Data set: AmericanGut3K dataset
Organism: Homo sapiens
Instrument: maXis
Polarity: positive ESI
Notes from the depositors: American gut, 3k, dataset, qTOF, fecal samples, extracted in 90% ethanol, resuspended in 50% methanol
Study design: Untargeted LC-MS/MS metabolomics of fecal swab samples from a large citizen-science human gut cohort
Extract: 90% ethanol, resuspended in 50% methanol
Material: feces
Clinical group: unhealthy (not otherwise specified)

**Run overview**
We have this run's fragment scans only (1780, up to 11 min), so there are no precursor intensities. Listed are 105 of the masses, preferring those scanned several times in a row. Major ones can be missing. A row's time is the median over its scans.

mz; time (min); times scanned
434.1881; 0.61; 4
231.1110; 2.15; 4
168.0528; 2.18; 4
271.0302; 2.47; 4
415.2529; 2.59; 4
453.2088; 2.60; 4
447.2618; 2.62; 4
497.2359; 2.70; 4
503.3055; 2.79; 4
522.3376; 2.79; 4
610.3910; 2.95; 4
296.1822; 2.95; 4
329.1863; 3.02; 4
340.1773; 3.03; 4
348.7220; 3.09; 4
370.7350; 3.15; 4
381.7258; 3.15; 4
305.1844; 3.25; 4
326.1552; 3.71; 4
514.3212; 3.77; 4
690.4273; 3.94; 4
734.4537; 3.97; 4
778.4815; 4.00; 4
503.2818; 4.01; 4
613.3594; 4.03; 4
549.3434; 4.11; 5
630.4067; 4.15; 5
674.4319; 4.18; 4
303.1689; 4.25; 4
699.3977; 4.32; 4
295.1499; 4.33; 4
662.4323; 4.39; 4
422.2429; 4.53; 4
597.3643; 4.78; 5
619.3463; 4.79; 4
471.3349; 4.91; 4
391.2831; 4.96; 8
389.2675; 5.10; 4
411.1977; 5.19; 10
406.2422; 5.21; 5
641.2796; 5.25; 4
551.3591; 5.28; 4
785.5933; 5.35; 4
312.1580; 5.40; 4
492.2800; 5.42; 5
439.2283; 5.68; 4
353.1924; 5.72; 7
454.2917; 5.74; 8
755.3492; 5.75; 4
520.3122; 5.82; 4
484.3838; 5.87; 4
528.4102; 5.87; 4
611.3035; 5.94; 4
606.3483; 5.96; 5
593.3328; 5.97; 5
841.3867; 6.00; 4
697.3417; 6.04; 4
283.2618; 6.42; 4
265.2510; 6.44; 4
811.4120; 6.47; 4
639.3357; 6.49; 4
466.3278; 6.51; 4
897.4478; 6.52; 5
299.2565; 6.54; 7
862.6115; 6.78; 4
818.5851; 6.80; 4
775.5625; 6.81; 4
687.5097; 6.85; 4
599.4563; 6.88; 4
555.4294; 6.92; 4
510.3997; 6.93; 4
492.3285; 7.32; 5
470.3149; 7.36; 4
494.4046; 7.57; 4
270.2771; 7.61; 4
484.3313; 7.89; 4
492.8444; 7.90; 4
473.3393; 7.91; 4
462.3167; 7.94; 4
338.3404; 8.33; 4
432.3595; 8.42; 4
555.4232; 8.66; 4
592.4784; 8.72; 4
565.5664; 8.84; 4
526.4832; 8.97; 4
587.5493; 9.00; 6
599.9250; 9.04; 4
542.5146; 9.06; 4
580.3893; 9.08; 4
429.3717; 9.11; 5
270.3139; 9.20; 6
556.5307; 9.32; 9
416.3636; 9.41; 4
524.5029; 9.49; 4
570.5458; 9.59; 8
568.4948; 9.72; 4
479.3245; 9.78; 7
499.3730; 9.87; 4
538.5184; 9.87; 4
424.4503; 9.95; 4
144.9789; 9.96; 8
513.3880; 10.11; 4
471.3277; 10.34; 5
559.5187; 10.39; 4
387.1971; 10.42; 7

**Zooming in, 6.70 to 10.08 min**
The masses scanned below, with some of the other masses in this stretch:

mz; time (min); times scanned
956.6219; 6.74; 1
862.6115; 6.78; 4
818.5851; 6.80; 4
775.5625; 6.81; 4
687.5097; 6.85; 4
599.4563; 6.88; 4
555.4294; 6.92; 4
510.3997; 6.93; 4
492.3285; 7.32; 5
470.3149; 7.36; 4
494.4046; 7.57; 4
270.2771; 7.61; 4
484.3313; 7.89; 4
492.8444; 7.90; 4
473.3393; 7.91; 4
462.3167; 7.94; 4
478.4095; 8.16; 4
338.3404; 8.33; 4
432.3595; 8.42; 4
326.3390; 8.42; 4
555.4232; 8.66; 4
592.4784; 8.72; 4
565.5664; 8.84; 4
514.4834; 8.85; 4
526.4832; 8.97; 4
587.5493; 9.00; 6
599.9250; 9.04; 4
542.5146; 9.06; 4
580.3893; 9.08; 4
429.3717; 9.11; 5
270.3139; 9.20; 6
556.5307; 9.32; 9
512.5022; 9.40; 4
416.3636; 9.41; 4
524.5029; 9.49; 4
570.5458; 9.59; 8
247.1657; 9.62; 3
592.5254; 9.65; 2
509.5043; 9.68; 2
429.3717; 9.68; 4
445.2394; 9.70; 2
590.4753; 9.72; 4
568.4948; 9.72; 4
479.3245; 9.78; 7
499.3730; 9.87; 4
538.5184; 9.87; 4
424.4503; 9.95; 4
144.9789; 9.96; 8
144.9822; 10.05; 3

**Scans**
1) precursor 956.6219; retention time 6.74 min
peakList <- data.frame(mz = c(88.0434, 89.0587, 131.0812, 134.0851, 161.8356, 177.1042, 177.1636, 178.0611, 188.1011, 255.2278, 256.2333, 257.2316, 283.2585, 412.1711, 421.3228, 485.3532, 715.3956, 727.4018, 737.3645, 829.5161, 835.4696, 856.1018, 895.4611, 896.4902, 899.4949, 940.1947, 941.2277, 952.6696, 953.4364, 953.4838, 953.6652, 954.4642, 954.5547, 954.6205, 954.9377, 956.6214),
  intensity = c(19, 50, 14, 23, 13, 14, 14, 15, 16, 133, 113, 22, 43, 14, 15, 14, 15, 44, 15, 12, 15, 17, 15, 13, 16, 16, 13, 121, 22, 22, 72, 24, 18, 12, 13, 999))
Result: Fragments with one fitting formula: 131.0812 C5H11N2O2+, 89.0587 C4H9O2+. Often a marker: 89.0587 (polyethylene glycol unit); isomers are possible.

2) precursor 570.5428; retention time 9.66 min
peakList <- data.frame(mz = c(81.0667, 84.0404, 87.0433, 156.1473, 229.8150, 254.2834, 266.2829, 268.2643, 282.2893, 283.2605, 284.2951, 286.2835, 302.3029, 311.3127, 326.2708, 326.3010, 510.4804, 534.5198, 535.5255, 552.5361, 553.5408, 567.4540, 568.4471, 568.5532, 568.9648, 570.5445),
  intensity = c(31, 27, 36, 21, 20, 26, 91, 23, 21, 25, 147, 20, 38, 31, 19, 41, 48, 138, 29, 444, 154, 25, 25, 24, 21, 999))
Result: Fragments: 552.5361 C35H70NO3+, 302.3029 C18H40NO2+, 284.2951 C18H38NO+, 266.2829 C18H36N+, 254.2834 C17H36N+, 87.0433 C4H7O2+. [M+H]+ of Cer 35:0;O3, C35H71NO4. Estimated probability 0.94.

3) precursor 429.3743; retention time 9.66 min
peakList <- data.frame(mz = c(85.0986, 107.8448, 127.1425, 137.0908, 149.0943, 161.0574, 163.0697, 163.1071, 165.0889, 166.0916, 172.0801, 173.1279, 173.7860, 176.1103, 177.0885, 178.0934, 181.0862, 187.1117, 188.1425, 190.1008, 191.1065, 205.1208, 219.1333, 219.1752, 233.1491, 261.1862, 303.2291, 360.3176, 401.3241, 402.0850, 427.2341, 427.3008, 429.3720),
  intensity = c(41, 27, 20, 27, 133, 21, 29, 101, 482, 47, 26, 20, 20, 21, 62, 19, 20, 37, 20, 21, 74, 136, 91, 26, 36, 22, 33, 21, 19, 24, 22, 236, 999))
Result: Ion formula C29H49O2+; adduct and structure open. A better scan would help confirm this.

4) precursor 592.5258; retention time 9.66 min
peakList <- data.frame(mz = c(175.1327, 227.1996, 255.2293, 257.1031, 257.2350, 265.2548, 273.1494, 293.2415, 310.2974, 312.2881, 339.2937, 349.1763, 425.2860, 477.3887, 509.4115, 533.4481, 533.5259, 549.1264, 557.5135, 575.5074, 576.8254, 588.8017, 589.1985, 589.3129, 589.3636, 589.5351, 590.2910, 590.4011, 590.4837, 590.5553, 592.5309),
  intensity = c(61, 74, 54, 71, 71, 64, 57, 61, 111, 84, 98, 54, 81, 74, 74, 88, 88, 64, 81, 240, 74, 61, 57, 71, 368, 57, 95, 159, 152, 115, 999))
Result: Comes out with scan 2, and together they fit one molecule, C35H71NO4, as [M+H]+ there and [M+Na]+ here. Without that clue: Ion formula probably C37H70NO4+. A better scan would help confirm this.

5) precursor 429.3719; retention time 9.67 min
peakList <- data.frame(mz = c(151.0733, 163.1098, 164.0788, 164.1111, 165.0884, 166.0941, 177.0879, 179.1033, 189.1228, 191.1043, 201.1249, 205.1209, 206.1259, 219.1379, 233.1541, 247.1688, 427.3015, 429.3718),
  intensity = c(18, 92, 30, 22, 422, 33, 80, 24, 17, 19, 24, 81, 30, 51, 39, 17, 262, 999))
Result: Ion formula C29H49O2+; adduct and structure open. A better scan would help confirm this.

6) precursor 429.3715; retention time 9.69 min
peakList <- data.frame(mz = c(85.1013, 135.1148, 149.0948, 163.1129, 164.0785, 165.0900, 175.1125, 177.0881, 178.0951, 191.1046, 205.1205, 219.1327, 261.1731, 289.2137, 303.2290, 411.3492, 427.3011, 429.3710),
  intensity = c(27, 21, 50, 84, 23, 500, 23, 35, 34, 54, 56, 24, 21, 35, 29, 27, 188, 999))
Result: Ion formula C29H49O2+; adduct and structure open. A better scan would help confirm this. Estimated probability 0.95.
Structure candidates for C29H48O2 [M+H]+, most likely first: C=C(C)CCCC(C)CCCC(C)CCCC1(C)CCc2c(C)c(O)c(C)c(C)c2O1 (0.27); Cc1c(C)c2c(c(C)c1O)CCC(C)(CCCC(C)CCCC(C)CCC1CC1C)O2 (0.04); something else (0.69)

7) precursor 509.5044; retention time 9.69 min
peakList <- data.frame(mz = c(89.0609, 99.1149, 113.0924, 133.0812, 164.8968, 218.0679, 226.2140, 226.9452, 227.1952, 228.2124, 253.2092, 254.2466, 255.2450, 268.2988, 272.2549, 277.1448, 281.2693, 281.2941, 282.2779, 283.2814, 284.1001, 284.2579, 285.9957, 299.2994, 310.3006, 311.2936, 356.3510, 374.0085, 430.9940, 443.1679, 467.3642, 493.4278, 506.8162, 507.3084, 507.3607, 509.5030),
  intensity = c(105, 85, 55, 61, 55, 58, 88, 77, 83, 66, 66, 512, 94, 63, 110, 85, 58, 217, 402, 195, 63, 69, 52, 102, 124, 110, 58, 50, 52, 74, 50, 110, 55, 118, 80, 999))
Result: Ion formula probably C32H65N2O2+. A better scan would help confirm this.

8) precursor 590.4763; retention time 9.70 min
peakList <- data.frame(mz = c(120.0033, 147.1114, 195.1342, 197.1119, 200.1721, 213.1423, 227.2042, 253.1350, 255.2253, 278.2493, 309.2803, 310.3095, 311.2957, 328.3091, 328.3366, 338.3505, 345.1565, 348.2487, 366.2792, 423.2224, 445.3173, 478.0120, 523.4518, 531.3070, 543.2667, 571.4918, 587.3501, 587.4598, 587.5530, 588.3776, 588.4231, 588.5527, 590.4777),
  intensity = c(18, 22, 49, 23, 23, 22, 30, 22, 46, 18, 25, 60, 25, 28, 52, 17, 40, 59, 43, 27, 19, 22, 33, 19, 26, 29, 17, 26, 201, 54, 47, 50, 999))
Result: Ion formula C34H65NNaO5+; adduct and structure open. This ion alone may not settle the call.

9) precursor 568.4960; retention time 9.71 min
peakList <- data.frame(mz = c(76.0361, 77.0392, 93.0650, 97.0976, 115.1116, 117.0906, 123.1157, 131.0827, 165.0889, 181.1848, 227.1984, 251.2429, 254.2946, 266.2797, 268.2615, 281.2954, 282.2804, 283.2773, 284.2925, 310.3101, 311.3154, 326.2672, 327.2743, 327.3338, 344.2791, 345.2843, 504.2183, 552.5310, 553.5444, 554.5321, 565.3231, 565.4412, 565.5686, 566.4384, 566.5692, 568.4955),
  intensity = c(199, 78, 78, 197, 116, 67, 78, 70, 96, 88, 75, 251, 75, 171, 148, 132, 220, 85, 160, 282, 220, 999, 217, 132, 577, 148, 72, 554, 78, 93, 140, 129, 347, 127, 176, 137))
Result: Tentatively CC(C)CCCCCCCCCCCC(=O)OC(CCCCCCCCCCCC(C)C)CC(=O)NCC(=O)O or a related isomer (C34H65NO5, [M+H]+).

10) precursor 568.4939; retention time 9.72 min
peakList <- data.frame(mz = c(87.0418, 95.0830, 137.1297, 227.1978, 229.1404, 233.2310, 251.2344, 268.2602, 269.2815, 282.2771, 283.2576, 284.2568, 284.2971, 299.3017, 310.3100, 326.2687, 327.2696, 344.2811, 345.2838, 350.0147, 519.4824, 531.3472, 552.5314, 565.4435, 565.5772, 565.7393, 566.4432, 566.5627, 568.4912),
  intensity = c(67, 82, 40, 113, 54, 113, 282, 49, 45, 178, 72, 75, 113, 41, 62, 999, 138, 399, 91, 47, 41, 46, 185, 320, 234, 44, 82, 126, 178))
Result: Ion formula C34H66NO5+; adduct and structure open. A better scan would help confirm this.

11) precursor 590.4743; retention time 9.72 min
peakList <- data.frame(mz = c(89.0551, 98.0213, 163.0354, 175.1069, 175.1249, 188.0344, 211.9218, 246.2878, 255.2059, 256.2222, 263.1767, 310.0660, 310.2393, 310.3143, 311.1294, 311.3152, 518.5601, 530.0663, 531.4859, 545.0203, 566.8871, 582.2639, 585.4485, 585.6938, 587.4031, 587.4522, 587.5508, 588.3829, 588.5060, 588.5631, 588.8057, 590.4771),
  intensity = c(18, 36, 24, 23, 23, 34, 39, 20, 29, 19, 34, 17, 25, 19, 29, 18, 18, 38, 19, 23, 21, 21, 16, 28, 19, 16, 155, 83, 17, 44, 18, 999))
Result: Appears at about the same time as scan 9, and the two masses fit one molecule, C34H65NO5, as [M+H]+ there and [M+Na]+ here. From this scan alone: Ion formula probably C36H64NO5+. A better scan would help confirm this.

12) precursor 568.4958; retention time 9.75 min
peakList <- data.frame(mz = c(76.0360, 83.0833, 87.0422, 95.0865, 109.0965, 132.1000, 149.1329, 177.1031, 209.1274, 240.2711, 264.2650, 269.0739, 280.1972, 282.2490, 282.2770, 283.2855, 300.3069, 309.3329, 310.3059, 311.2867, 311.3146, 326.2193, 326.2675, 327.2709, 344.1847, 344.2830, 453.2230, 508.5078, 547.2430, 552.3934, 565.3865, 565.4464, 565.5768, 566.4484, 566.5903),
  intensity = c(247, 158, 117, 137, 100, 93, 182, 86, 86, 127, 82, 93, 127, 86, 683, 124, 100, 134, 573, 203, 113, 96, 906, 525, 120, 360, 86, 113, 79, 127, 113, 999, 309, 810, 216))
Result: Ion formula probably C34H66NO5+. A better scan would help confirm this. Much of the strong signal is not assigned to this ion.

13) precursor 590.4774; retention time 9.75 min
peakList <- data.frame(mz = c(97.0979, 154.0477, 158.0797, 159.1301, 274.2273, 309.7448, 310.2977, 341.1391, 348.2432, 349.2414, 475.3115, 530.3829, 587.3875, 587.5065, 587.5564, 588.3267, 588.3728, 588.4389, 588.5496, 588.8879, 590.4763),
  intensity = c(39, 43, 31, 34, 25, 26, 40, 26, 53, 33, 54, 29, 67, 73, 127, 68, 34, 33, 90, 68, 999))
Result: Comes out with scan 9, and the two masses fit one molecule, C34H65NO5, as [M+H]+ there and [M+Na]+ here. Without that clue: Ion formula probably C36H64NO5+. A better scan would help confirm this.

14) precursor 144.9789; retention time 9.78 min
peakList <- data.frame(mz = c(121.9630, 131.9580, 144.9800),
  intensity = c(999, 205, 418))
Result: Likely inorganic or metal-containing ion. Estimated probability 0.80.

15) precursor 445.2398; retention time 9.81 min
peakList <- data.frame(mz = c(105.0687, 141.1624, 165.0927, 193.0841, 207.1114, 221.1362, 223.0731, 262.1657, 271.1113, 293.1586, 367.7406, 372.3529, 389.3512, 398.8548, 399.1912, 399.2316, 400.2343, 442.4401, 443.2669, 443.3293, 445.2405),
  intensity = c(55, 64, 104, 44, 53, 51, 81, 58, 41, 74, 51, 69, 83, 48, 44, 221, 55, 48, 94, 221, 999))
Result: Ion formula probably C27H30FN4O+. A better scan would help confirm this.

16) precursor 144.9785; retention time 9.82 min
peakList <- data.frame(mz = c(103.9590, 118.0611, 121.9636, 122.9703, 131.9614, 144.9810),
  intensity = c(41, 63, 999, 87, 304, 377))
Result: Likely inorganic or metal-containing ion. Estimated probability 0.80.

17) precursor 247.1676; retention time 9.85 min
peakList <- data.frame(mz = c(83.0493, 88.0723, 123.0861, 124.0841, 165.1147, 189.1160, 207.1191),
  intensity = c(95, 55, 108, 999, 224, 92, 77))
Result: Ion formula C12H19N6+; adduct and structure open. A better scan would help confirm this. Much of the strong signal is not assigned to this ion.

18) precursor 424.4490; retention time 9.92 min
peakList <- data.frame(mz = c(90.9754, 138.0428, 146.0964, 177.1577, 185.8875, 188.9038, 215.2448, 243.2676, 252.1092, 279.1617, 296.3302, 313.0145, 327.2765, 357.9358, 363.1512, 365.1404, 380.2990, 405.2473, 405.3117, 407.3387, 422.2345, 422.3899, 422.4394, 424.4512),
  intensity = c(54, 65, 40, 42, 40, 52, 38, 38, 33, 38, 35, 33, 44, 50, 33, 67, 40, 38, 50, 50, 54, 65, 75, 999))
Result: Ion formula probably C28H58NO+. A better scan would help confirm this.

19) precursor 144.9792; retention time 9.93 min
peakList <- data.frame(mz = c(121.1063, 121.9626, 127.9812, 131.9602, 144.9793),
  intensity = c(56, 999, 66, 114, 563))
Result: Likely inorganic or metal-containing ion. A better scan would help confirm this. Estimated probability 0.67.

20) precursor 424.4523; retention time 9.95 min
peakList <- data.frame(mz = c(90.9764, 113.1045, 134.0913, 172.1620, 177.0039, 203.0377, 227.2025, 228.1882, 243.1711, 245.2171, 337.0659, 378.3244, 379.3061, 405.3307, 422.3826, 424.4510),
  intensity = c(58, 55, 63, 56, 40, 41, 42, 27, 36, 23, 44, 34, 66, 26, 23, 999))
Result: Ion formula probably C28H58NO+. A better scan would help confirm this.

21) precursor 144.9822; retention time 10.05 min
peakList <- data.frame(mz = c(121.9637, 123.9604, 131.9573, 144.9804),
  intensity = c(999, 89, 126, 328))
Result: Likely inorganic or metal-containing ion. Estimated probability 0.80.

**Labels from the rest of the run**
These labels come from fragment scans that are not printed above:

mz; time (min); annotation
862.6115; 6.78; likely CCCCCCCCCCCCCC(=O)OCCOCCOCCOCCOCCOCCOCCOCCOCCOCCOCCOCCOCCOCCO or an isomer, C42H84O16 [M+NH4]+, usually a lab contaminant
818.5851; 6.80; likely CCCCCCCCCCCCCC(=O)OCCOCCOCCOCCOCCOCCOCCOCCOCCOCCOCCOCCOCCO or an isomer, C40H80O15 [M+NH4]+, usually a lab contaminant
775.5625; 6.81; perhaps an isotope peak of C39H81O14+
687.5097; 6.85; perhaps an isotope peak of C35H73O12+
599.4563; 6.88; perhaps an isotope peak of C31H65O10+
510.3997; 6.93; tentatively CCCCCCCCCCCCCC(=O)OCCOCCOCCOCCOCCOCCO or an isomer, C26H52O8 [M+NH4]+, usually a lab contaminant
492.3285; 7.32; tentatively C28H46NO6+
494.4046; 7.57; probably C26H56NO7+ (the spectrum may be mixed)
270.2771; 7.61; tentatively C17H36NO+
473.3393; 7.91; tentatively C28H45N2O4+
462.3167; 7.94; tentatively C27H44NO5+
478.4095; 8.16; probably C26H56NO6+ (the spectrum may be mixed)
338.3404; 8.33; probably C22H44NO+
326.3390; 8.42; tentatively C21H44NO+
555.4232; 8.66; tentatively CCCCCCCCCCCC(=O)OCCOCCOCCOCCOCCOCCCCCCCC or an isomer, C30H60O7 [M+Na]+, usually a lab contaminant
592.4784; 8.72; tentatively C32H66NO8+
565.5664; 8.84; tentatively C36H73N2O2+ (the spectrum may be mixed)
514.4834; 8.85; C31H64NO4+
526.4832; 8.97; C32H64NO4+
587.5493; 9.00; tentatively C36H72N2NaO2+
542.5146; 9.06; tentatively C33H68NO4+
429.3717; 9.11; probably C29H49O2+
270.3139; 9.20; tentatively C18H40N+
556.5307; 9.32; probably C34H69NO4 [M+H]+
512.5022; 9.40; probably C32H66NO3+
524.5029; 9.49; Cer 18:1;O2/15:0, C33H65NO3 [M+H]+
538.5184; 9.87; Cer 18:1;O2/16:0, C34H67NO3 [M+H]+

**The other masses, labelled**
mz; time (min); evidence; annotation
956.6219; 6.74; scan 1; unlabelled
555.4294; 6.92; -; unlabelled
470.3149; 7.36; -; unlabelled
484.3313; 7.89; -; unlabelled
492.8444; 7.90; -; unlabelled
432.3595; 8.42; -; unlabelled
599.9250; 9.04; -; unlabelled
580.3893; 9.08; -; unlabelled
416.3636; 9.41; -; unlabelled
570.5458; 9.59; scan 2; Cer 35:0;O3, C35H71NO4 [M+H]+
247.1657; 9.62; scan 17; probably C12H19N6+ (the spectrum may be mixed)
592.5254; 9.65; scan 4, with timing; tentatively C37H70NO4+, though it may just be [M+Na]+ of the molecule that gives 570.5458 (Cer 35:0;O3)
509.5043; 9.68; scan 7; tentatively C32H65N2O2+
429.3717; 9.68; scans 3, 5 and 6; probably C29H49O2+
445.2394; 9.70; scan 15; tentatively C27H30FN4O+
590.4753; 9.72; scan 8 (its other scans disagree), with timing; probably [M+Na]+ of the molecule that gives 568.4948 (C34H65NO5)
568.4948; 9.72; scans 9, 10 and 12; tentatively CC(C)CCCCCCCCCCCC(=O)OC(CCCCCCCCCCCC(C)C)CC(=O)NCC(=O)O or an isomer, C34H65NO5 [M+H]+
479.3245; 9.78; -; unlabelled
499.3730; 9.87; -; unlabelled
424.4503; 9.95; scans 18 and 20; tentatively C28H58NO+
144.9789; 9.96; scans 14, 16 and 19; probably an inorganic or metal-containing ion
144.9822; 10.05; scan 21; probably an inorganic or metal-containing ion

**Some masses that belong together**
- At 9.72 min, 2 masses probably come from one molecule, tentatively CC(C)CCCCCCCCCCCC(=O)OC(CCCCCCCCCCCC(C)C)CC(=O)NCC(=O)O or an isomer (C34H65NO5): 568.4948 [M+H]+ and 590.4753 [M+Na]+.